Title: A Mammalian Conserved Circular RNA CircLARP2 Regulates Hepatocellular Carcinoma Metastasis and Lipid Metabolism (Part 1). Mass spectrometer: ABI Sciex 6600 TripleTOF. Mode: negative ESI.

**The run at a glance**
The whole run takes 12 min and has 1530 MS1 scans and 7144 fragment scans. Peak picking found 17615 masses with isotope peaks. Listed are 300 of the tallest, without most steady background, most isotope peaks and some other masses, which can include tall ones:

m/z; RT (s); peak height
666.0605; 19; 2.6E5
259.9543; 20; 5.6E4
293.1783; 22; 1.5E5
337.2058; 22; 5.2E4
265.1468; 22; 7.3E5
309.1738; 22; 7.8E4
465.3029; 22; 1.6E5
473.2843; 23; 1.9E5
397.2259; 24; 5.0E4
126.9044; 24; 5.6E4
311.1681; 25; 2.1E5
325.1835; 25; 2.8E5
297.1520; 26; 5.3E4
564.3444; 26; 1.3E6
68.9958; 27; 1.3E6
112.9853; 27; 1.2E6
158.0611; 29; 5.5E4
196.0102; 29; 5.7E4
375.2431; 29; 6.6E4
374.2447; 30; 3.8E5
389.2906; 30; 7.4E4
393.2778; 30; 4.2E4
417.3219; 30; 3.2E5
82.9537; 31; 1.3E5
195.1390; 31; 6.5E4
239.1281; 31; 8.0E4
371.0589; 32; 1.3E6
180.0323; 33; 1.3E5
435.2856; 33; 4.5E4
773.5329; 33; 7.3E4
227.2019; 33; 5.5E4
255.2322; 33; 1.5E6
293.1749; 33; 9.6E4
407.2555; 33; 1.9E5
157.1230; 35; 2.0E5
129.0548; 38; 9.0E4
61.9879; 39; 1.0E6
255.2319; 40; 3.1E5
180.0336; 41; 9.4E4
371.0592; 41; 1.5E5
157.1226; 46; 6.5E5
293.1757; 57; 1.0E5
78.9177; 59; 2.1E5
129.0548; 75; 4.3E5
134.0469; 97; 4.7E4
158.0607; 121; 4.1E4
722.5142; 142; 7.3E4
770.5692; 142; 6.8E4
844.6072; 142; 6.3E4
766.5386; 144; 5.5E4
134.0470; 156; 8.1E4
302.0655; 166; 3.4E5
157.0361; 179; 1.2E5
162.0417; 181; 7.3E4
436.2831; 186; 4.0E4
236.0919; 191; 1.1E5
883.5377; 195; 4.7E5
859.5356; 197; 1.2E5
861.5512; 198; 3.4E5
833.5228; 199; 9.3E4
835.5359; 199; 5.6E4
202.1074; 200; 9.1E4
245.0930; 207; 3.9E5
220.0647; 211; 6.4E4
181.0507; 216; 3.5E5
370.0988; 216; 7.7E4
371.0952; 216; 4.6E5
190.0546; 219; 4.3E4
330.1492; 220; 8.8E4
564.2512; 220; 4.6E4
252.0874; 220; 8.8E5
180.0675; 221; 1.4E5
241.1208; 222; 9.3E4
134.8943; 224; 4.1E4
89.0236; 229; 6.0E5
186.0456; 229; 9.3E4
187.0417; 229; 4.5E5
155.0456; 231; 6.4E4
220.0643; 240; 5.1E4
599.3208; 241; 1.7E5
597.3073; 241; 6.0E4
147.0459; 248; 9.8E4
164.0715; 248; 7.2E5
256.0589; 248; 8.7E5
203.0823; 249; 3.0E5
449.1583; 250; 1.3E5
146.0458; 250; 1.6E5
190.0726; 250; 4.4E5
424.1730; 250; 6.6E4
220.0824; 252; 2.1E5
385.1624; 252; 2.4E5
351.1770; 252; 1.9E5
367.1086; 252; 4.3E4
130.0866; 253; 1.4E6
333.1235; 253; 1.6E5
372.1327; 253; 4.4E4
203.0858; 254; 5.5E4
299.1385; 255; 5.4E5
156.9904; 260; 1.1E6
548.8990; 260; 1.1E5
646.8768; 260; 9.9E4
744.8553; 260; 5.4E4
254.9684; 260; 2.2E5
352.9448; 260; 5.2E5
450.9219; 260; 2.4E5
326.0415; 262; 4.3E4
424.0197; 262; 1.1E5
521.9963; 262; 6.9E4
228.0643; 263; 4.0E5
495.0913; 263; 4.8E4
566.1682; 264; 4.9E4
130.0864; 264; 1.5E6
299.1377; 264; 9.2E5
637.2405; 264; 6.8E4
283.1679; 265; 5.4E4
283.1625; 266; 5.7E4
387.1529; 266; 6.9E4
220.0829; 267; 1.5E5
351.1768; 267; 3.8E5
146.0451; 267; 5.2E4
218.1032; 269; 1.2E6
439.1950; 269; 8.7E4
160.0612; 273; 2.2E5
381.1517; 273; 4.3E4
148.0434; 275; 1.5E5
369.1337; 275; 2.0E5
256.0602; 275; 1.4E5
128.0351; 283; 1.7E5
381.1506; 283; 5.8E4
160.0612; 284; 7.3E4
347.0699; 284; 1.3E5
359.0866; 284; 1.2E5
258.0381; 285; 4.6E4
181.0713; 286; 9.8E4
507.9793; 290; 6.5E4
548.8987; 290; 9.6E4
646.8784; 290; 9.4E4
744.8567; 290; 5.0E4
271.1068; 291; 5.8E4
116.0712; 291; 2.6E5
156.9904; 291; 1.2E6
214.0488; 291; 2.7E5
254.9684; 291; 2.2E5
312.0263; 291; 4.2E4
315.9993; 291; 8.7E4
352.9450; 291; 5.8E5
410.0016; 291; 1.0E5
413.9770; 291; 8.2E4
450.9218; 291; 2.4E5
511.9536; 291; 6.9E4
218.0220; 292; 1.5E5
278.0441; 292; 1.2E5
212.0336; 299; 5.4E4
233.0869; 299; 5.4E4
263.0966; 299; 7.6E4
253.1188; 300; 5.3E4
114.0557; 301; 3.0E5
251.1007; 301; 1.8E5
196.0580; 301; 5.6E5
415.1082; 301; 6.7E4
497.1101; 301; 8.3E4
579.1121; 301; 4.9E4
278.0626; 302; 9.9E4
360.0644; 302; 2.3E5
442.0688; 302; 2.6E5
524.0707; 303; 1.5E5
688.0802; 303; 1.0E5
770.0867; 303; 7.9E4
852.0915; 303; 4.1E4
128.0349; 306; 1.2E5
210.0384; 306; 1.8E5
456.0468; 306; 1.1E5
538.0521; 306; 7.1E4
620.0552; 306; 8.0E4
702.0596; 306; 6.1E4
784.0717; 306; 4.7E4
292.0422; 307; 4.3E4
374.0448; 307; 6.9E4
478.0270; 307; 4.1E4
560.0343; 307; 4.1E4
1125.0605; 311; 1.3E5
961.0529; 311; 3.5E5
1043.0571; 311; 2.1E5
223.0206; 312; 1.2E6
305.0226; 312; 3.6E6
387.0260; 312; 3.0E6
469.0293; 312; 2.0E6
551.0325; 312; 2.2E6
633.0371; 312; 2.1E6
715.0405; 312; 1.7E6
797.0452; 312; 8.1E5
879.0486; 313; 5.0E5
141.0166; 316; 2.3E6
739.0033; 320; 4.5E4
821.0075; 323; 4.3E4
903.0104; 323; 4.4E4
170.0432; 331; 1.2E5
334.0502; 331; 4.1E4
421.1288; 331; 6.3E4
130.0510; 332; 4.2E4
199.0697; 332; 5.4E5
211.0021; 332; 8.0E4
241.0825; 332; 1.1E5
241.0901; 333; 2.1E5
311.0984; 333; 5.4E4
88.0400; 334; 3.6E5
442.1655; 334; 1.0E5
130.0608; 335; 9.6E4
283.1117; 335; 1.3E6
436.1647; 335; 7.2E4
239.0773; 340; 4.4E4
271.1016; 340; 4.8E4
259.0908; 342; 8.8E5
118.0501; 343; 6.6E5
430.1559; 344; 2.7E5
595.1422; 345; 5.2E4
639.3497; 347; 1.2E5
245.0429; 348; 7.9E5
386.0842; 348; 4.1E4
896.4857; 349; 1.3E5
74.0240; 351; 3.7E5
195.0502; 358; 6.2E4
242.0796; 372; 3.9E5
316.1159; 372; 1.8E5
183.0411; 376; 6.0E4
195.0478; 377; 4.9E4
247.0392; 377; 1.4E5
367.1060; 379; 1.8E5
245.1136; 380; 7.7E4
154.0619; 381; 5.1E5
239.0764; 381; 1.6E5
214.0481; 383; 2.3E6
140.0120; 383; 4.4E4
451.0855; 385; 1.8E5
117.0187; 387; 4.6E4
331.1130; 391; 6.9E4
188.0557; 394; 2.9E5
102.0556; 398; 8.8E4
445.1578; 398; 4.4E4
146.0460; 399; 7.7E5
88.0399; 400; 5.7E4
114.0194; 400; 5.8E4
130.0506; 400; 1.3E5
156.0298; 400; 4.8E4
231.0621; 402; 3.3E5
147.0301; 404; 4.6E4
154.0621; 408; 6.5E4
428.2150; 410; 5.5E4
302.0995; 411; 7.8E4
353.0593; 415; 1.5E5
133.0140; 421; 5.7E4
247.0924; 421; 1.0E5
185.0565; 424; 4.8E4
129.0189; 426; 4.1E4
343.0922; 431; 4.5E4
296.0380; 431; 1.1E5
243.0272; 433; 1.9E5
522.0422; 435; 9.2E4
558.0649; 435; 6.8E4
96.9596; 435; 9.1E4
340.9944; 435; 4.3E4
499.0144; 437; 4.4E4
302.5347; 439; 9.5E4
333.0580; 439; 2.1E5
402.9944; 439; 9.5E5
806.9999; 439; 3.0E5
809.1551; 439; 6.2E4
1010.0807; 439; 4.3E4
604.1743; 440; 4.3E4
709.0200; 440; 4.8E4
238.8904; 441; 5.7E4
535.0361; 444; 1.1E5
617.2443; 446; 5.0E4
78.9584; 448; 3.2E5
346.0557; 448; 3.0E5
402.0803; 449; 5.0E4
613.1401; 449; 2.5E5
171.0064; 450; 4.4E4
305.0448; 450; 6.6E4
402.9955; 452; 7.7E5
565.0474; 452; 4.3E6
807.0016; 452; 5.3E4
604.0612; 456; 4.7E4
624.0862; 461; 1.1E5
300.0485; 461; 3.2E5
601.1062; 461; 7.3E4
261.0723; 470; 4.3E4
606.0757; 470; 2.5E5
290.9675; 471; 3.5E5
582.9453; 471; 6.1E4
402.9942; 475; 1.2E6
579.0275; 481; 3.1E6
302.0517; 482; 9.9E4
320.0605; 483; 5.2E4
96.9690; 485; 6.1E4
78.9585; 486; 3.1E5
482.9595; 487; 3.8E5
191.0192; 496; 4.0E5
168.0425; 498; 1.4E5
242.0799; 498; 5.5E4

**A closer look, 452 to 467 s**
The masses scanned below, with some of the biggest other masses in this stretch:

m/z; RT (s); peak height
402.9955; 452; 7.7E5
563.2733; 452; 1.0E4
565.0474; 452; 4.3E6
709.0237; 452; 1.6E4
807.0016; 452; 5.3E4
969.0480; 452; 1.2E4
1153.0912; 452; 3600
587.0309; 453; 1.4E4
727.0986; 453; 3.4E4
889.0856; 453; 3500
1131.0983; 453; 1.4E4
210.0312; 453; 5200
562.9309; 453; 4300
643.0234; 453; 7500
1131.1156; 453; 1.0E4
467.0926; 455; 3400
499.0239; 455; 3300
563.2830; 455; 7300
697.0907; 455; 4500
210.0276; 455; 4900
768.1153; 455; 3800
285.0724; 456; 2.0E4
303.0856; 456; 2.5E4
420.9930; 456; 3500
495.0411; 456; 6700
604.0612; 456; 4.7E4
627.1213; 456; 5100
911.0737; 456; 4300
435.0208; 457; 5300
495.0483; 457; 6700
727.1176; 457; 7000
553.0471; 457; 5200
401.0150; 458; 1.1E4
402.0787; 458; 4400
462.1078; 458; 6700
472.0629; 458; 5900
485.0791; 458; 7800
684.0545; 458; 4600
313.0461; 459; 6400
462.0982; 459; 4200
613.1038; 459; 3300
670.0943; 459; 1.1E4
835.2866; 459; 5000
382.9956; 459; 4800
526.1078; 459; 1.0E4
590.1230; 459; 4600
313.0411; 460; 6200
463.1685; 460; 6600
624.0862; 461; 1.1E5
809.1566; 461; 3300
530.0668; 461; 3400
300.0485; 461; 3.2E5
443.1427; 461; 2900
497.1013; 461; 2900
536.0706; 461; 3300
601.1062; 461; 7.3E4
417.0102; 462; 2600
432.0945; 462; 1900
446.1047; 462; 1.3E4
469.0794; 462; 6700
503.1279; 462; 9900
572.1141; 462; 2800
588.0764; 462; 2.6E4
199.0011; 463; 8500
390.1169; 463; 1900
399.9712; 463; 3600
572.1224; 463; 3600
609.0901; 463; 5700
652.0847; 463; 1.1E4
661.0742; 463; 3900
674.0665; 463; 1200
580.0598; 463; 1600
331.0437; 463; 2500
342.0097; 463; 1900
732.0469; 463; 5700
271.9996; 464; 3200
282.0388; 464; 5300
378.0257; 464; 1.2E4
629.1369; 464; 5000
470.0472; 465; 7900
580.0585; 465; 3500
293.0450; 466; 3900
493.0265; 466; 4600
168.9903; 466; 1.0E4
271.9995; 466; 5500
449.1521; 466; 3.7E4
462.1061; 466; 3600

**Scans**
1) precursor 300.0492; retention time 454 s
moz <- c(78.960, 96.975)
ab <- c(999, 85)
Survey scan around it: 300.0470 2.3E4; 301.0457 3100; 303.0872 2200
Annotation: Composition C8H15NO9P-; not identified further. A better scan would help confirm this.

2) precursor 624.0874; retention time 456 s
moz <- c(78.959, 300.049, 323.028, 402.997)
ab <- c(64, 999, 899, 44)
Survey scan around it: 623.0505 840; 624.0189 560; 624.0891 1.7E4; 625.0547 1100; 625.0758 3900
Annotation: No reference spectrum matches. Ranked ion formulas (unconfirmed): C17H28N3O18P2-, score 0.13.

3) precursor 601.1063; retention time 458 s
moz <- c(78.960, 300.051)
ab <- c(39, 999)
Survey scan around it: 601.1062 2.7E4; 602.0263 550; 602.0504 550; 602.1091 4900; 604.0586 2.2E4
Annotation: Composition C16H31N2O18P2-; not identified further. Confidence 0.98. Likely class: Organooxygen compounds.

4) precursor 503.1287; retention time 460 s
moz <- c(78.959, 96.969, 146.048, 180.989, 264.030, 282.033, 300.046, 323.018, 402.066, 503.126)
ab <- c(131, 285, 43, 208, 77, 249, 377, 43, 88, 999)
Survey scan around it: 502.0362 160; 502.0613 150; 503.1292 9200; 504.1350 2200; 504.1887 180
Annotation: C16H28N2O14P-; most likely C16H29N2O14P as [M-H]-. No structure assigned. Confidence 0.93. Likely class: Organooxygen compounds.
Ranked candidates for C16H29N2O14P [M-H]-:
  diacetylchitobiose-6'-phosphate, CC(=O)NC1C(O)OC(CO)C(OC2OC(COP(=O)(O)O)C(O)C(O)C2NC(C)=O)C1O (8%)
  alpha-ManpAc-(1-P-6)-ManpAc, CC(=O)NC1C(O)OC(COP(=O)(O)OC2OC(CO)C(O)C(O)C2NC(C)=O)C(O)C1O (5%)
  something else (87%)
Annotated peaks:
  78.959 O3P-
  96.969 H2O4P-
  146.048 C8H6N2O-•
  323.018 C10H12O10P- (C6H16N2O4 lost)
  503.126 C16H28N2O14P- (precursor)

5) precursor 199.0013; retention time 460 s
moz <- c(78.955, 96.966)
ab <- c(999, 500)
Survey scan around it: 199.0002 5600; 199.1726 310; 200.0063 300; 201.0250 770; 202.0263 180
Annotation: Composition C4H8O7P-; not identified further. A better scan would help confirm this. Much of the strong signal is not assigned to this ion.

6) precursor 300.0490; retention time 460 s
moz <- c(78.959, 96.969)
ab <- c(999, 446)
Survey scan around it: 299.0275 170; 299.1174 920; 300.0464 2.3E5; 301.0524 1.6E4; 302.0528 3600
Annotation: Composition C8H15NO9P-; not identified further. May be an in-source fragment. Confidence 1.00.
Annotated peaks:
  78.959 O3P-
  96.969 H2O4P-

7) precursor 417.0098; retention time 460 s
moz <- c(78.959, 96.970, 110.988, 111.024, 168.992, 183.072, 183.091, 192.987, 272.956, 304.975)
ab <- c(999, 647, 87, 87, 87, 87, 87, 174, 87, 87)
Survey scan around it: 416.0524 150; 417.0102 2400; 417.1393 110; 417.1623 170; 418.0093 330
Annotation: Reads as inorganic or metal-containing ion. Confidence 0.80.

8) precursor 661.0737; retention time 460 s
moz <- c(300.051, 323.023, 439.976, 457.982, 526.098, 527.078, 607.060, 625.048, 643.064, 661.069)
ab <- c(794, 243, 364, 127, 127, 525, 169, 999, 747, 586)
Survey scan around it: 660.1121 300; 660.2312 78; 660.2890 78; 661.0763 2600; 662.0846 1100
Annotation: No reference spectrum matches. No formula scored well. Precursor loses H2O to 643.064, 2 H2O to 625.048.

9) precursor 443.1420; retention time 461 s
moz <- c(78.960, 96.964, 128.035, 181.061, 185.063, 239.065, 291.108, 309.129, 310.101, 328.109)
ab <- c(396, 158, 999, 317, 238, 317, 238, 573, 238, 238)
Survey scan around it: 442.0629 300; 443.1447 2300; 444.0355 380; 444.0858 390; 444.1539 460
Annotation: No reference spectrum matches. No formula scored well.

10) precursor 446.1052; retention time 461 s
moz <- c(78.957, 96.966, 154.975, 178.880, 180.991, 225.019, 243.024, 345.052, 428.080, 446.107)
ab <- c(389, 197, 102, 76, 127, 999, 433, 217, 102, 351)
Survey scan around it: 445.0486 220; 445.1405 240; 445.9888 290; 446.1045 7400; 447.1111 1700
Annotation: C14H25NO13P-; most likely C14H26NO13P as [M-H]-. No structure assigned. Confidence 0.93. Likely class: Organooxygen compounds.
Annotated peaks:
  154.975 C2H4O6P-
  180.991 C4H6O6P-
  446.107 C14H25NO13P- (precursor)

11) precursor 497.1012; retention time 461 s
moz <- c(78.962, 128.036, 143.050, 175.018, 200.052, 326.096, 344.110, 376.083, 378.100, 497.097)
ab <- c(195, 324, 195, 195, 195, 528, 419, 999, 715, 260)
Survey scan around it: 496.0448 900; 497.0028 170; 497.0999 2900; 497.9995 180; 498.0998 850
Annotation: Best ion formula, uncertain: C16H25N4O10S2-. Confidence 0.55.
Annotated peaks:
  128.036 C5H6NO3-
  143.050 C10H7O-
  497.097 C16H25N4O10S2- (precursor)

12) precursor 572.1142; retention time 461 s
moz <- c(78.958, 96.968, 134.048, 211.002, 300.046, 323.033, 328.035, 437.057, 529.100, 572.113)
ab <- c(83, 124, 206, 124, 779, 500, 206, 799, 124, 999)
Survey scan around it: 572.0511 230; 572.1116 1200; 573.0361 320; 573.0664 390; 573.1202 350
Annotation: Best ion formula, uncertain: C19H23N7O12P-. Confidence 0.76.
Annotated peaks:
  78.958 O3P-
  572.113 C19H23N7O12P- (precursor)

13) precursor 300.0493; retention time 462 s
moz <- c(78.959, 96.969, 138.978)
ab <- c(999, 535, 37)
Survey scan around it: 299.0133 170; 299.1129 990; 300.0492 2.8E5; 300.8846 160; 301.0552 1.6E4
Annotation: Composition C8H15NO9P-; not identified further. Confidence 1.00. Likely class: Organooxygen compounds. May be an in-source fragment.
Annotated peaks:
  78.959 O3P-
  96.969 H2O4P-

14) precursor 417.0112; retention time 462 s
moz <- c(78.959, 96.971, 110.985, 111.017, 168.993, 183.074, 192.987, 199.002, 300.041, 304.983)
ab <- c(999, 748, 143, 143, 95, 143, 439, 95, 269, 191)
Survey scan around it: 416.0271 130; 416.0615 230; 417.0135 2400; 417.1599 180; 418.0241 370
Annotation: Best ion formula, uncertain: C10H15N2O12P2-. Confidence 0.59.
Ranked candidates for C10H16N2O12P2 [M-H]-:
  COP(=O)(O)OP(=O)(O)OCC1OC(n2ccc(=O)[nH]c2=O)C(O)C1O (15%)
  COP(=O)(O)OC1C(COP(=O)(O)O)OC(n2ccc(=O)[nH]c2=O)C1O (6%)
  COc1ccn(C2OC(COP(=O)(O)OP(=O)(O)O)C(O)C2O)c(=O)n1 (3%)
  something else (76%)
Annotated peaks:
  78.959 O3P-
  96.971 H2O4P-
  110.985 CH4O4P-
  168.993 C2H7N2O3P2-
  192.987 C4H3NO8-•
  199.002 C4H8O7P-

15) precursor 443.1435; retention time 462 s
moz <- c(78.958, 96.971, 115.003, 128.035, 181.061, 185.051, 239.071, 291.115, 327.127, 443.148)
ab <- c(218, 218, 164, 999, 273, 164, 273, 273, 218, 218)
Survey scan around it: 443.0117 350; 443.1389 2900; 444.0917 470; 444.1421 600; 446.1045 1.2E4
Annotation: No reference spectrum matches. No formula scored well. Fragments with one fitting formula: 115.003 C4H3O4-.

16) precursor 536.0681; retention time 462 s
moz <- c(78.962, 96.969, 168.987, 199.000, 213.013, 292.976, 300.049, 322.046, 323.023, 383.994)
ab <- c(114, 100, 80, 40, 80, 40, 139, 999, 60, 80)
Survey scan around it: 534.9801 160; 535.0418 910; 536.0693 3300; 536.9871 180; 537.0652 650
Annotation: Best ion formula, uncertain: C14H24N3O15P2-. Confidence 0.66. Likely class: Pyrimidine nucleotides.
Ranked candidates for C14H25N3O15P2 [M-H]-:
  Cytidine diphosphate ribitol, N=c1ccn(C2OC(COP(=O)(O)OP(=O)(O)OCC(O)C(O)C(O)CO)C(O)C2O)c(O)n1 (38%)
  CC(O)(CO)C(O)COP(=O)(O)OOP(=O)(O)OCC1OC(n2ccc(N)nc2=O)C(O)C1O (4%)
  Nc1ccn(C2OC(COP(=O)(O)OP(=O)(O)OCC(O)C(O)(CO)CO)C(O)C2O)c(=O)n1 (in silico) (4%)
  something else (54%)
Annotated peaks:
  96.969 H2O4P-

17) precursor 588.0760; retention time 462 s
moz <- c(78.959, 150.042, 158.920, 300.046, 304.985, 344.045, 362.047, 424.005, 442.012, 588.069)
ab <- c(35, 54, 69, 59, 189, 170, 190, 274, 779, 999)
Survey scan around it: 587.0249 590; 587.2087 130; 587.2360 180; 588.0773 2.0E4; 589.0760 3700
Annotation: Likely GDP-L-fucose, CC1OC(OP(=O)(O)OP(=O)(O)OCC2OC(n3cnc4c(=O)[nH]c(N)nc43)C(O)C2O)C(O)C(O)C1O or a close isomer (C16H25N5O15P2, [M-H]-). Confidence 0.76.
Annotated peaks:
  78.959 O3P-
  588.069 C16H24N5O15P2- (precursor)

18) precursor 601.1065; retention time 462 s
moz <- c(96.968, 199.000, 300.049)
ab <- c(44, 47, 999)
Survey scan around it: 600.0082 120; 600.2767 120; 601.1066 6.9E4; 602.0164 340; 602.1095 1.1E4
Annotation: Composition C16H31N2O18P2-; not identified further. Confidence 0.98.
Annotated peaks:
  300.049 C8H15NO9P-

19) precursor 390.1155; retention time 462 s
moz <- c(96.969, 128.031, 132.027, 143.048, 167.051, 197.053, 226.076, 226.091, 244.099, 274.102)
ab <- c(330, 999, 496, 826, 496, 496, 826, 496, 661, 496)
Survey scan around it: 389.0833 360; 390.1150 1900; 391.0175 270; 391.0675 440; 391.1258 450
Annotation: Best ion formula, uncertain: C14H20N3O10-. Confidence 0.58.
Annotated peaks:
  143.048 C8H5N3-•
  167.051 C12H7O-
  226.076 C13H10N2O2-•
  274.102 C10H16N3O6- (C4H4O4 lost)

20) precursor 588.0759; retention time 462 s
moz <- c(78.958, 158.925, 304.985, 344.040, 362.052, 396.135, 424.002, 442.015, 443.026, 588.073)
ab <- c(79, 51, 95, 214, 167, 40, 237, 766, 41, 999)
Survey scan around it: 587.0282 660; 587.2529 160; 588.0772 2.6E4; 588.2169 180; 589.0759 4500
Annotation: Formula C16H25N5O15P2, ion [M-H]-. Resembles GDP-L-fucose (CC1OC(OP(=O)(O)OP(=O)(O)OCC2OC(n3cnc4c(=O)[nH]c(N)nc43)C(O)C2O)C(O)C(O)C1O) but not peak for peak; possibly an isomer. Class: Nucleosides, nucleotides, and analogues / Purine nucleotides.
Annotated peaks:
  78.958 O3P-
  588.073 C16H24N5O15P2- (precursor)

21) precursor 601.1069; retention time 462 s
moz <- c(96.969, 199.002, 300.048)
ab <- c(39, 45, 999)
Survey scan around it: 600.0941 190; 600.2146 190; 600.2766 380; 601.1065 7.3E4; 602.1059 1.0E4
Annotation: Composition C16H31N2O18P2-; not identified further. Confidence 0.98.
Annotated peaks:
  300.048 C8H15NO9P-

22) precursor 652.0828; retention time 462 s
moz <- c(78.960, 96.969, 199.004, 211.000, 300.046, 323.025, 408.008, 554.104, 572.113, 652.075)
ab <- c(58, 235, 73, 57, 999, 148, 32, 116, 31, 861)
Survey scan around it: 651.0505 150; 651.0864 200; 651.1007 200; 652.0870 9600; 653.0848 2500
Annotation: Best ion formula, uncertain: C19H24N7O15P2-. A better scan would help confirm this. Confidence 0.70.
Annotated peaks:
  96.969 H2O4P-
  554.104 C19H21N7O11P- (H3PO4 lost)
  652.075 C19H24N7O15P2- (precursor)

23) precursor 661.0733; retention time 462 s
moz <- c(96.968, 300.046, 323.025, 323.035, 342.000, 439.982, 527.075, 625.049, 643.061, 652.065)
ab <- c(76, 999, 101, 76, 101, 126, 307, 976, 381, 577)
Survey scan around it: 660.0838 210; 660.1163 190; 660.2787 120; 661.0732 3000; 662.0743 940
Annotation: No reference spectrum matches. No formula scored well. Precursor loses H2O to 643.061, 2 H2O to 625.049.

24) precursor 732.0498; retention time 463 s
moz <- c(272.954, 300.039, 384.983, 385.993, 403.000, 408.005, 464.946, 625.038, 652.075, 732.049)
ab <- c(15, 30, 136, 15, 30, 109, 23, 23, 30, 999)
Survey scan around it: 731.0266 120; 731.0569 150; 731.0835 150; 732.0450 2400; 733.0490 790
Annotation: Best ion formula, uncertain: C19H25N7O18P3-. A better scan would help confirm this. Confidence 0.73.
Ranked candidates for C19H26N7O18P3 [M-H]-:
  Nc1nc2c(ncn2C2CC(O)C(COP(=O)(O)OP(=O)(O)OP(=O)(O)OCC3OC(n4ccc(=O)[nH]c4=O)C(O)C3O)O2)c(=O)[nH]1 (13%)
  Nc1ncnc2c1ncn2C1OC(COP(=O)(O)OP(=O)(O)OP(=O)(O)OCC2OC(n3ccc(=O)[nH]c3=O)C(O)C2O)C(O)C1O (9%)
  Nc1ncnc2c1ncn2C1OC(CO)C(OP(=O)(O)OP(=O)(O)OP(=O)(O)OCC2OC(n3ccc(=O)[nH]c3=O)C(O)C2O)C1O (8%)
  Nc1nc2c(ncn2C2OC(COP(=O)(O)OP(=O)(O)OP(=O)(O)OCC3OC(n4ccc(=O)[nH]c4=O)C(O)C3O)CC2O)c(=O)[nH]1 (7%)
  something else (63%)

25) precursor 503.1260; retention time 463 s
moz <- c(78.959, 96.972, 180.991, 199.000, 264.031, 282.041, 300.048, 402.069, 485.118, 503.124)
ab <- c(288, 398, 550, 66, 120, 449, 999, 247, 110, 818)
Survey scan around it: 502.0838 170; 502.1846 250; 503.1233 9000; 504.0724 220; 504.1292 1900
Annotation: C16H28N2O14P-; most likely C16H29N2O14P as [M-H]-. No structure assigned. Confidence 0.96. Likely class: Organooxygen compounds.
Ranked candidates for C16H29N2O14P [M-H]-:
  diacetylchitobiose-6'-phosphate, CC(=O)NC1C(O)OC(CO)C(OC2OC(COP(=O)(O)O)C(O)C(O)C2NC(C)=O)C1O (8%)
  alpha-ManpAc-(1-P-6)-ManpAc, CC(=O)NC1C(O)OC(COP(=O)(O)OC2OC(CO)C(O)C(O)C2NC(C)=O)C(O)C1O (5%)
  something else (87%)
Annotated peaks:
  78.959 O3P-
  180.991 C4H6O6P-
  300.048 C8H15NO9P-
  485.118 C16H26N2O13P- (H2O lost)
  503.124 C16H28N2O14P- (precursor)

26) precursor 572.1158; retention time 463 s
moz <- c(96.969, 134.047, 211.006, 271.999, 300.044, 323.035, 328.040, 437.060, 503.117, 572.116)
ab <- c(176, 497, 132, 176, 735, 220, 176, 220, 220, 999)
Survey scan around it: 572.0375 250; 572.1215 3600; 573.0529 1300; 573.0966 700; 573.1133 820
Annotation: Best ion formula, uncertain: C19H23N7O12P-. Confidence 0.75.
Annotated peaks:
  96.969 H2O4P-
  503.117 C16H22N7O10P-•
  572.116 C19H23N7O12P- (precursor)

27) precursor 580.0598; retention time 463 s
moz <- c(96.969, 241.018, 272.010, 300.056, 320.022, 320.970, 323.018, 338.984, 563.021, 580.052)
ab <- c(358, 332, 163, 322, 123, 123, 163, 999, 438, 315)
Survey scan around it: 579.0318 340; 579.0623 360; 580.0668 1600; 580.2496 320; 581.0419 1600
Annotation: C15H24N3O17P2-; most likely C15H25N3O17P2 as [M-H]-. No structure assigned. A better scan would help confirm this. Confidence 0.71.
Annotated peaks:
  96.969 H2O4P-
  580.052 C15H24N3O17P2- (precursor)

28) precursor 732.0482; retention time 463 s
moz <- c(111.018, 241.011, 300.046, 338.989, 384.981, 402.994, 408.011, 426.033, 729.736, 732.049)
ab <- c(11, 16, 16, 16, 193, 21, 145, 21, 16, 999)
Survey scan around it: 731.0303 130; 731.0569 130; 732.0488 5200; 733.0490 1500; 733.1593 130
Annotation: C19H25N7O18P3-; most likely C19H26N7O18P3 as [M-H]-. No structure assigned. Confidence 0.75.
Ranked candidates for C19H26N7O18P3 [M-H]-:
  Nc1nc2c(ncn2C2CC(O)C(COP(=O)(O)OP(=O)(O)OP(=O)(O)OCC3OC(n4ccc(=O)[nH]c4=O)C(O)C3O)O2)c(=O)[nH]1 (20%)
  Nc1ncnc2c1ncn2C1OC(COP(=O)(O)OP(=O)(O)OP(=O)(O)OCC2OC(n3ccc(=O)[nH]c3=O)C(O)C2O)C(O)C1O (14%)
  Nc1ncnc2c1ncn2C1OC(CO)C(OP(=O)(O)OP(=O)(O)OP(=O)(O)OCC2OC(n3ccc(=O)[nH]c3=O)C(O)C2O)C1O (12%)
  Nc1nc2c(ncn2C2OC(COP(=O)(O)OP(=O)(O)OP(=O)(O)OCC3OC(n4ccc(=O)[nH]c4=O)C(O)C3O)CC2O)c(=O)[nH]1 (12%)
  something else (42%)

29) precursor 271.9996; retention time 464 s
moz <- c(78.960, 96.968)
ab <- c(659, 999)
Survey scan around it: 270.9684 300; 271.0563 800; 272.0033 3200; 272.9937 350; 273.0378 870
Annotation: Best ion formula, uncertain: C6H11NO7PS-. A better scan would help confirm this. Much of the strong signal is not assigned to this ion.

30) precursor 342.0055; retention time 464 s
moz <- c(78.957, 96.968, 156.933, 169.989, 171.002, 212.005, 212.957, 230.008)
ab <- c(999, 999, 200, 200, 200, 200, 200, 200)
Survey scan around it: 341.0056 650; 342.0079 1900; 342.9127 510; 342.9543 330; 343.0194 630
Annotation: Reads as inorganic or metal-containing ion. Confidence 0.65.

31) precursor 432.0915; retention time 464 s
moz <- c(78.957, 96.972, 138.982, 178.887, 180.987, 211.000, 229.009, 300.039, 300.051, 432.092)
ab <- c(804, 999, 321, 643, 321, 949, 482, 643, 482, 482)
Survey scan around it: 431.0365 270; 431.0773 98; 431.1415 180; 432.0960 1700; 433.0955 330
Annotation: C13H23NO13P-; most likely C13H24NO13P as [M-H]-. No structure assigned. Confidence 0.92. Likely class: Organooxygen compounds.
Annotated peaks:
  211.000 C5H8O7P-
  300.039 C12H13O7P-•
  300.051 C8H15NO9P- (C5H8O4 lost)
  432.092 C13H23NO13P- (precursor)

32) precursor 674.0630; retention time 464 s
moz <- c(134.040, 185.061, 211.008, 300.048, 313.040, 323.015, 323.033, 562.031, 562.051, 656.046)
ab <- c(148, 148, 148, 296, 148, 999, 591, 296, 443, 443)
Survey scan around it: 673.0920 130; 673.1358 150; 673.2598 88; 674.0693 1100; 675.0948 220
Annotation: Best ion formula, uncertain: C19H23N7NaO15P2-. Another ion of the same compound would help confirm this. Confidence 0.70.

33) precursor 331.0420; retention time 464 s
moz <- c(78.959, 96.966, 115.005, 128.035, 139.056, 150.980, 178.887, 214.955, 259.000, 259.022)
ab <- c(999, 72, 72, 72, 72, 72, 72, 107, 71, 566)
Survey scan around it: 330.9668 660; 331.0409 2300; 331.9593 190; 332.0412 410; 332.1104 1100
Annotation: C9H16O11P-; most likely C9H17O11P as [M-H]-. No structure assigned. Confidence 0.95.
Ranked candidates for C9H17O11P [M-H]-:
  O=C(CO)COP(=O)(O)OC1C(O)C(O)C(O)C(O)C1O (in silico) (19%)
  O=C(O)CCOP(=O)(O)OC1C(O)C(O)C(O)C(O)C1O (in silico) (3%)
  something else (78%)
Annotated peaks:
  78.959 O3P-
  115.005 C4H3O4-
  150.980 C3H4O5P- (C6H12O6 lost)
  259.000 C9H8O7P-
  259.022 C6H12O9P- (C3H4O2 lost)

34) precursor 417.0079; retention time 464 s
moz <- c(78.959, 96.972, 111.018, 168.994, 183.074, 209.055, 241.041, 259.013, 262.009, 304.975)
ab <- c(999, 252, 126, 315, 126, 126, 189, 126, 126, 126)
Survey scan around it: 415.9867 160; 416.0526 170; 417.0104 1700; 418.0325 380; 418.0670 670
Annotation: C10H15N2O12P2-; most likely C10H16N2O12P2 as [M-H]-. No structure assigned. A better scan would help confirm this. Confidence 0.86.
Ranked candidates for C10H16N2O12P2 [M-H]-:
  COP(=O)(O)OP(=O)(O)OCC1OC(n2ccc(=O)[nH]c2=O)C(O)C1O (23%)
  COP(=O)(O)OC1C(COP(=O)(O)O)OC(n2ccc(=O)[nH]c2=O)C1O (6%)
  Cc1cn(C2OC(COP(=O)(O)OP(=O)(O)O)C(O)C2O)c(=O)[nH]c1=O (4%)
  CC1(O)C(O)C(COP(=O)(O)OP(=O)(O)O)OC1n1ccc(=O)[nH]c1=O (4%)
  O=c1ccn(C2OC(COP(=O)(O)OP(=O)(O)O)C(CO)C2O)c(=O)[nH]1 (4%)
  something else (59%)
Annotated peaks:
  78.959 O3P-
  168.994 C2H7N2O3P2-
  241.041 C7H15O5P2- (C3N2O7 lost)
  304.975 C8H7N2O7P2-

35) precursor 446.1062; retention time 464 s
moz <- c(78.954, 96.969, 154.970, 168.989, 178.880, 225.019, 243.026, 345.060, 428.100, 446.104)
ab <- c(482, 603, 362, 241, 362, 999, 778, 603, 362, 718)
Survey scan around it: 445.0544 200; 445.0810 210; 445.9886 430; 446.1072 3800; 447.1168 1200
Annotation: Best ion formula, uncertain: C14H25NO13P-. Confidence 0.59.
Annotated peaks:
  96.969 H2O4P-
  243.026 C6H12O8P-
  345.060 C10H18O11P- (C4H7NO2 lost)
  446.104 C14H25NO13P- (precursor)

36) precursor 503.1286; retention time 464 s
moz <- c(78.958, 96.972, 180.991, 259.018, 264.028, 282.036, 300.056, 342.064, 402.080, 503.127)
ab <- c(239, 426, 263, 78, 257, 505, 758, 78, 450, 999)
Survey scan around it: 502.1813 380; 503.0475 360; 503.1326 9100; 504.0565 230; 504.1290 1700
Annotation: C16H28N2O14P-; most likely C16H29N2O14P as [M-H]-. No structure assigned. A better scan would help confirm this. Confidence 0.90.
Ranked candidates for C16H29N2O14P [M-H]-:
  diacetylchitobiose-6'-phosphate, CC(=O)NC1C(O)OC(CO)C(OC2OC(COP(=O)(O)O)C(O)C(O)C2NC(C)=O)C1O (13%)
  alpha-ManpAc-(1-P-6)-ManpAc, CC(=O)NC1C(O)OC(COP(=O)(O)OC2OC(CO)C(O)C(O)C2NC(C)=O)C(O)C1O (6%)
  CC(=O)NC1C(O)OC(COC2OC(CO)C(OP(=O)(O)O)C(O)C2NC(C)=O)C(O)C1O (4%)
  something else (77%)
Annotated peaks:
  78.958 O3P-
  180.991 C4H6O6P-
  300.056 C8H14NO11-
  342.064 C13H15N2O7P-•
  402.080 C12H21NO12P- (C4H7NO2 lost)
  503.127 C16H28N2O14P- (precursor)

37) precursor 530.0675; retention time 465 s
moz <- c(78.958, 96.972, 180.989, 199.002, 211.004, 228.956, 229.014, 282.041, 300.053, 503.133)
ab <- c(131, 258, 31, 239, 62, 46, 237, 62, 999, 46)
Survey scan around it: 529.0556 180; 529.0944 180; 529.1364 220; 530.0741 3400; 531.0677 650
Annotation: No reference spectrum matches. Ranked ion formulas (unconfirmed): C13H26NO17P2-, score 0.57.

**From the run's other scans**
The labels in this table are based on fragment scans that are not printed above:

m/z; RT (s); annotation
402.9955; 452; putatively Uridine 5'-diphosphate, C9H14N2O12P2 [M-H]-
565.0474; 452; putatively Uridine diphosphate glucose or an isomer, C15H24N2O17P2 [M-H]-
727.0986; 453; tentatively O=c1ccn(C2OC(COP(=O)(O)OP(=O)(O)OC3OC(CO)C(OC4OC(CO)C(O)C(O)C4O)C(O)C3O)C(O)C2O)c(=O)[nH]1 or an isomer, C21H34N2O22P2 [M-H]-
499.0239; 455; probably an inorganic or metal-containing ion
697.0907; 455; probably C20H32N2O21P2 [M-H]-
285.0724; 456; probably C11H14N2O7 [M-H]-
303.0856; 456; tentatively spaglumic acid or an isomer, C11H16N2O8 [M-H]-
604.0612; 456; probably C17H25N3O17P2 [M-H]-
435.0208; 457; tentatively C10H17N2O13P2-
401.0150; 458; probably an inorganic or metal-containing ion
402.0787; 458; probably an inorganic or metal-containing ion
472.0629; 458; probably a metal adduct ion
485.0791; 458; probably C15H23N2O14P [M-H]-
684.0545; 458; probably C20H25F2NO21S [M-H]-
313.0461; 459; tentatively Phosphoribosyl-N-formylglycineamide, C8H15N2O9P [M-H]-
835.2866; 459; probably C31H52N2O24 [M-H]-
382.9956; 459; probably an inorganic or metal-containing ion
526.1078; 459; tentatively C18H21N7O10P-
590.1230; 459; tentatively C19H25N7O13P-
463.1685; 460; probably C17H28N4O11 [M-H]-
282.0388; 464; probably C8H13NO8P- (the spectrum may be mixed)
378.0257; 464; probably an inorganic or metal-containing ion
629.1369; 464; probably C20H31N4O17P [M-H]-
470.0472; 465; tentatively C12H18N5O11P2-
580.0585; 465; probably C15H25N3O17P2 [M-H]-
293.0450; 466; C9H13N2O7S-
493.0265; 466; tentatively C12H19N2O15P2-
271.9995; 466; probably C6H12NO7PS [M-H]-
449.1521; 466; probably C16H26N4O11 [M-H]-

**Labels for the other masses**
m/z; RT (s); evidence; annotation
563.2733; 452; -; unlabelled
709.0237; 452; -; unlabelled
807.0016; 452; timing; probably [2M-H]- of the molecule that gives 402.9955 (putatively Uridine 5'-diphosphate)
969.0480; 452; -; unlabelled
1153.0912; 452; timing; probably [2M+Na-2H]- of the molecule that gives 565.0474 (putatively Uridine diphosphate glucose or an isomer)
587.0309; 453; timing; probably [M+Na-2H]- of the molecule that gives 565.0474 (putatively Uridine diphosphate glucose or an isomer)
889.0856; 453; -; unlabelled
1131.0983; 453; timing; probably [2M-H]- of the molecule that gives 565.0474 (putatively Uridine diphosphate glucose or an isomer)
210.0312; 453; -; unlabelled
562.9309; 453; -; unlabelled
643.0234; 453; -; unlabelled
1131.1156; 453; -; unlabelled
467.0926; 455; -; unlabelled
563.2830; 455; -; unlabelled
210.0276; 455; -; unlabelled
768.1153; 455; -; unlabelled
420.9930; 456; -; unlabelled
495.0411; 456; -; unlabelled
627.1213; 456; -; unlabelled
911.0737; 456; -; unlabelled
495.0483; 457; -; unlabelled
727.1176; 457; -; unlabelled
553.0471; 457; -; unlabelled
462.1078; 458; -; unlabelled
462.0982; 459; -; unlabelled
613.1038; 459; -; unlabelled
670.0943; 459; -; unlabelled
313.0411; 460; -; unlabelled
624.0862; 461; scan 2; unlabelled
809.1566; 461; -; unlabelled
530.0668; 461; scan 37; unlabelled
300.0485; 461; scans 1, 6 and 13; probably C8H15NO9P-
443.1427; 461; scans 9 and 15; unlabelled
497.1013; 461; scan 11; tentatively C16H25N4O10S2-
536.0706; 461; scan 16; tentatively C14H24N3O15P2-
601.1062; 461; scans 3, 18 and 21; C16H31N2O18P2-
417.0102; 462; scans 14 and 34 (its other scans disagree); probably C10H16N2O12P2 [M-H]-
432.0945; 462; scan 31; probably C13H24NO13P [M-H]-
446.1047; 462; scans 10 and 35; probably C14H26NO13P [M-H]-
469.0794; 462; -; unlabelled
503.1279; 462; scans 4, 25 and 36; probably C16H29N2O14P [M-H]-
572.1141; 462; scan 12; tentatively C19H23N7O12P-
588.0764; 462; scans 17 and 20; likely GDP-L-fucose or an isomer, C16H25N5O15P2 [M-H]-
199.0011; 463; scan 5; probably C4H8O7P- (the spectrum may be mixed)
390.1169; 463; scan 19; tentatively C14H20N3O10-
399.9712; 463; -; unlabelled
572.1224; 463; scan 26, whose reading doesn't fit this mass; unlabelled
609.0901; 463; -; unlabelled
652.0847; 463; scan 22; tentatively C19H24N7O15P2-
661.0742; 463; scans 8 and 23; unlabelled
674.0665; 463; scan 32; tentatively C19H23N7NaO15P2-
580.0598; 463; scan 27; probably C15H25N3O17P2 [M-H]-
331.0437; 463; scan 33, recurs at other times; probably C9H17O11P [M-H]- (perhaps background, or a peak's tail)
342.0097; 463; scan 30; probably an inorganic or metal-containing ion
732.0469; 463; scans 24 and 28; probably C19H26N7O18P3 [M-H]-
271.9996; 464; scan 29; tentatively C6H11NO7PS- (the spectrum may be mixed)
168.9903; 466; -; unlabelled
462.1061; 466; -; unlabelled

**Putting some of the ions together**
- At 452 s, 4 masses probably come from one molecule, putatively Uridine diphosphate glucose or an isomer (C15H24N2O17P2): 565.0474 [M-H]-, 587.0309 [M+Na-2H]-, 1131.0983 [2M-H]- and 1153.0912 [2M+Na-2H]-.
- At 452 s, 2 masses probably come from one molecule, putatively Uridine 5'-diphosphate (C9H14N2O12P2): 402.9955 [M-H]- and 807.0016 [2M-H]-.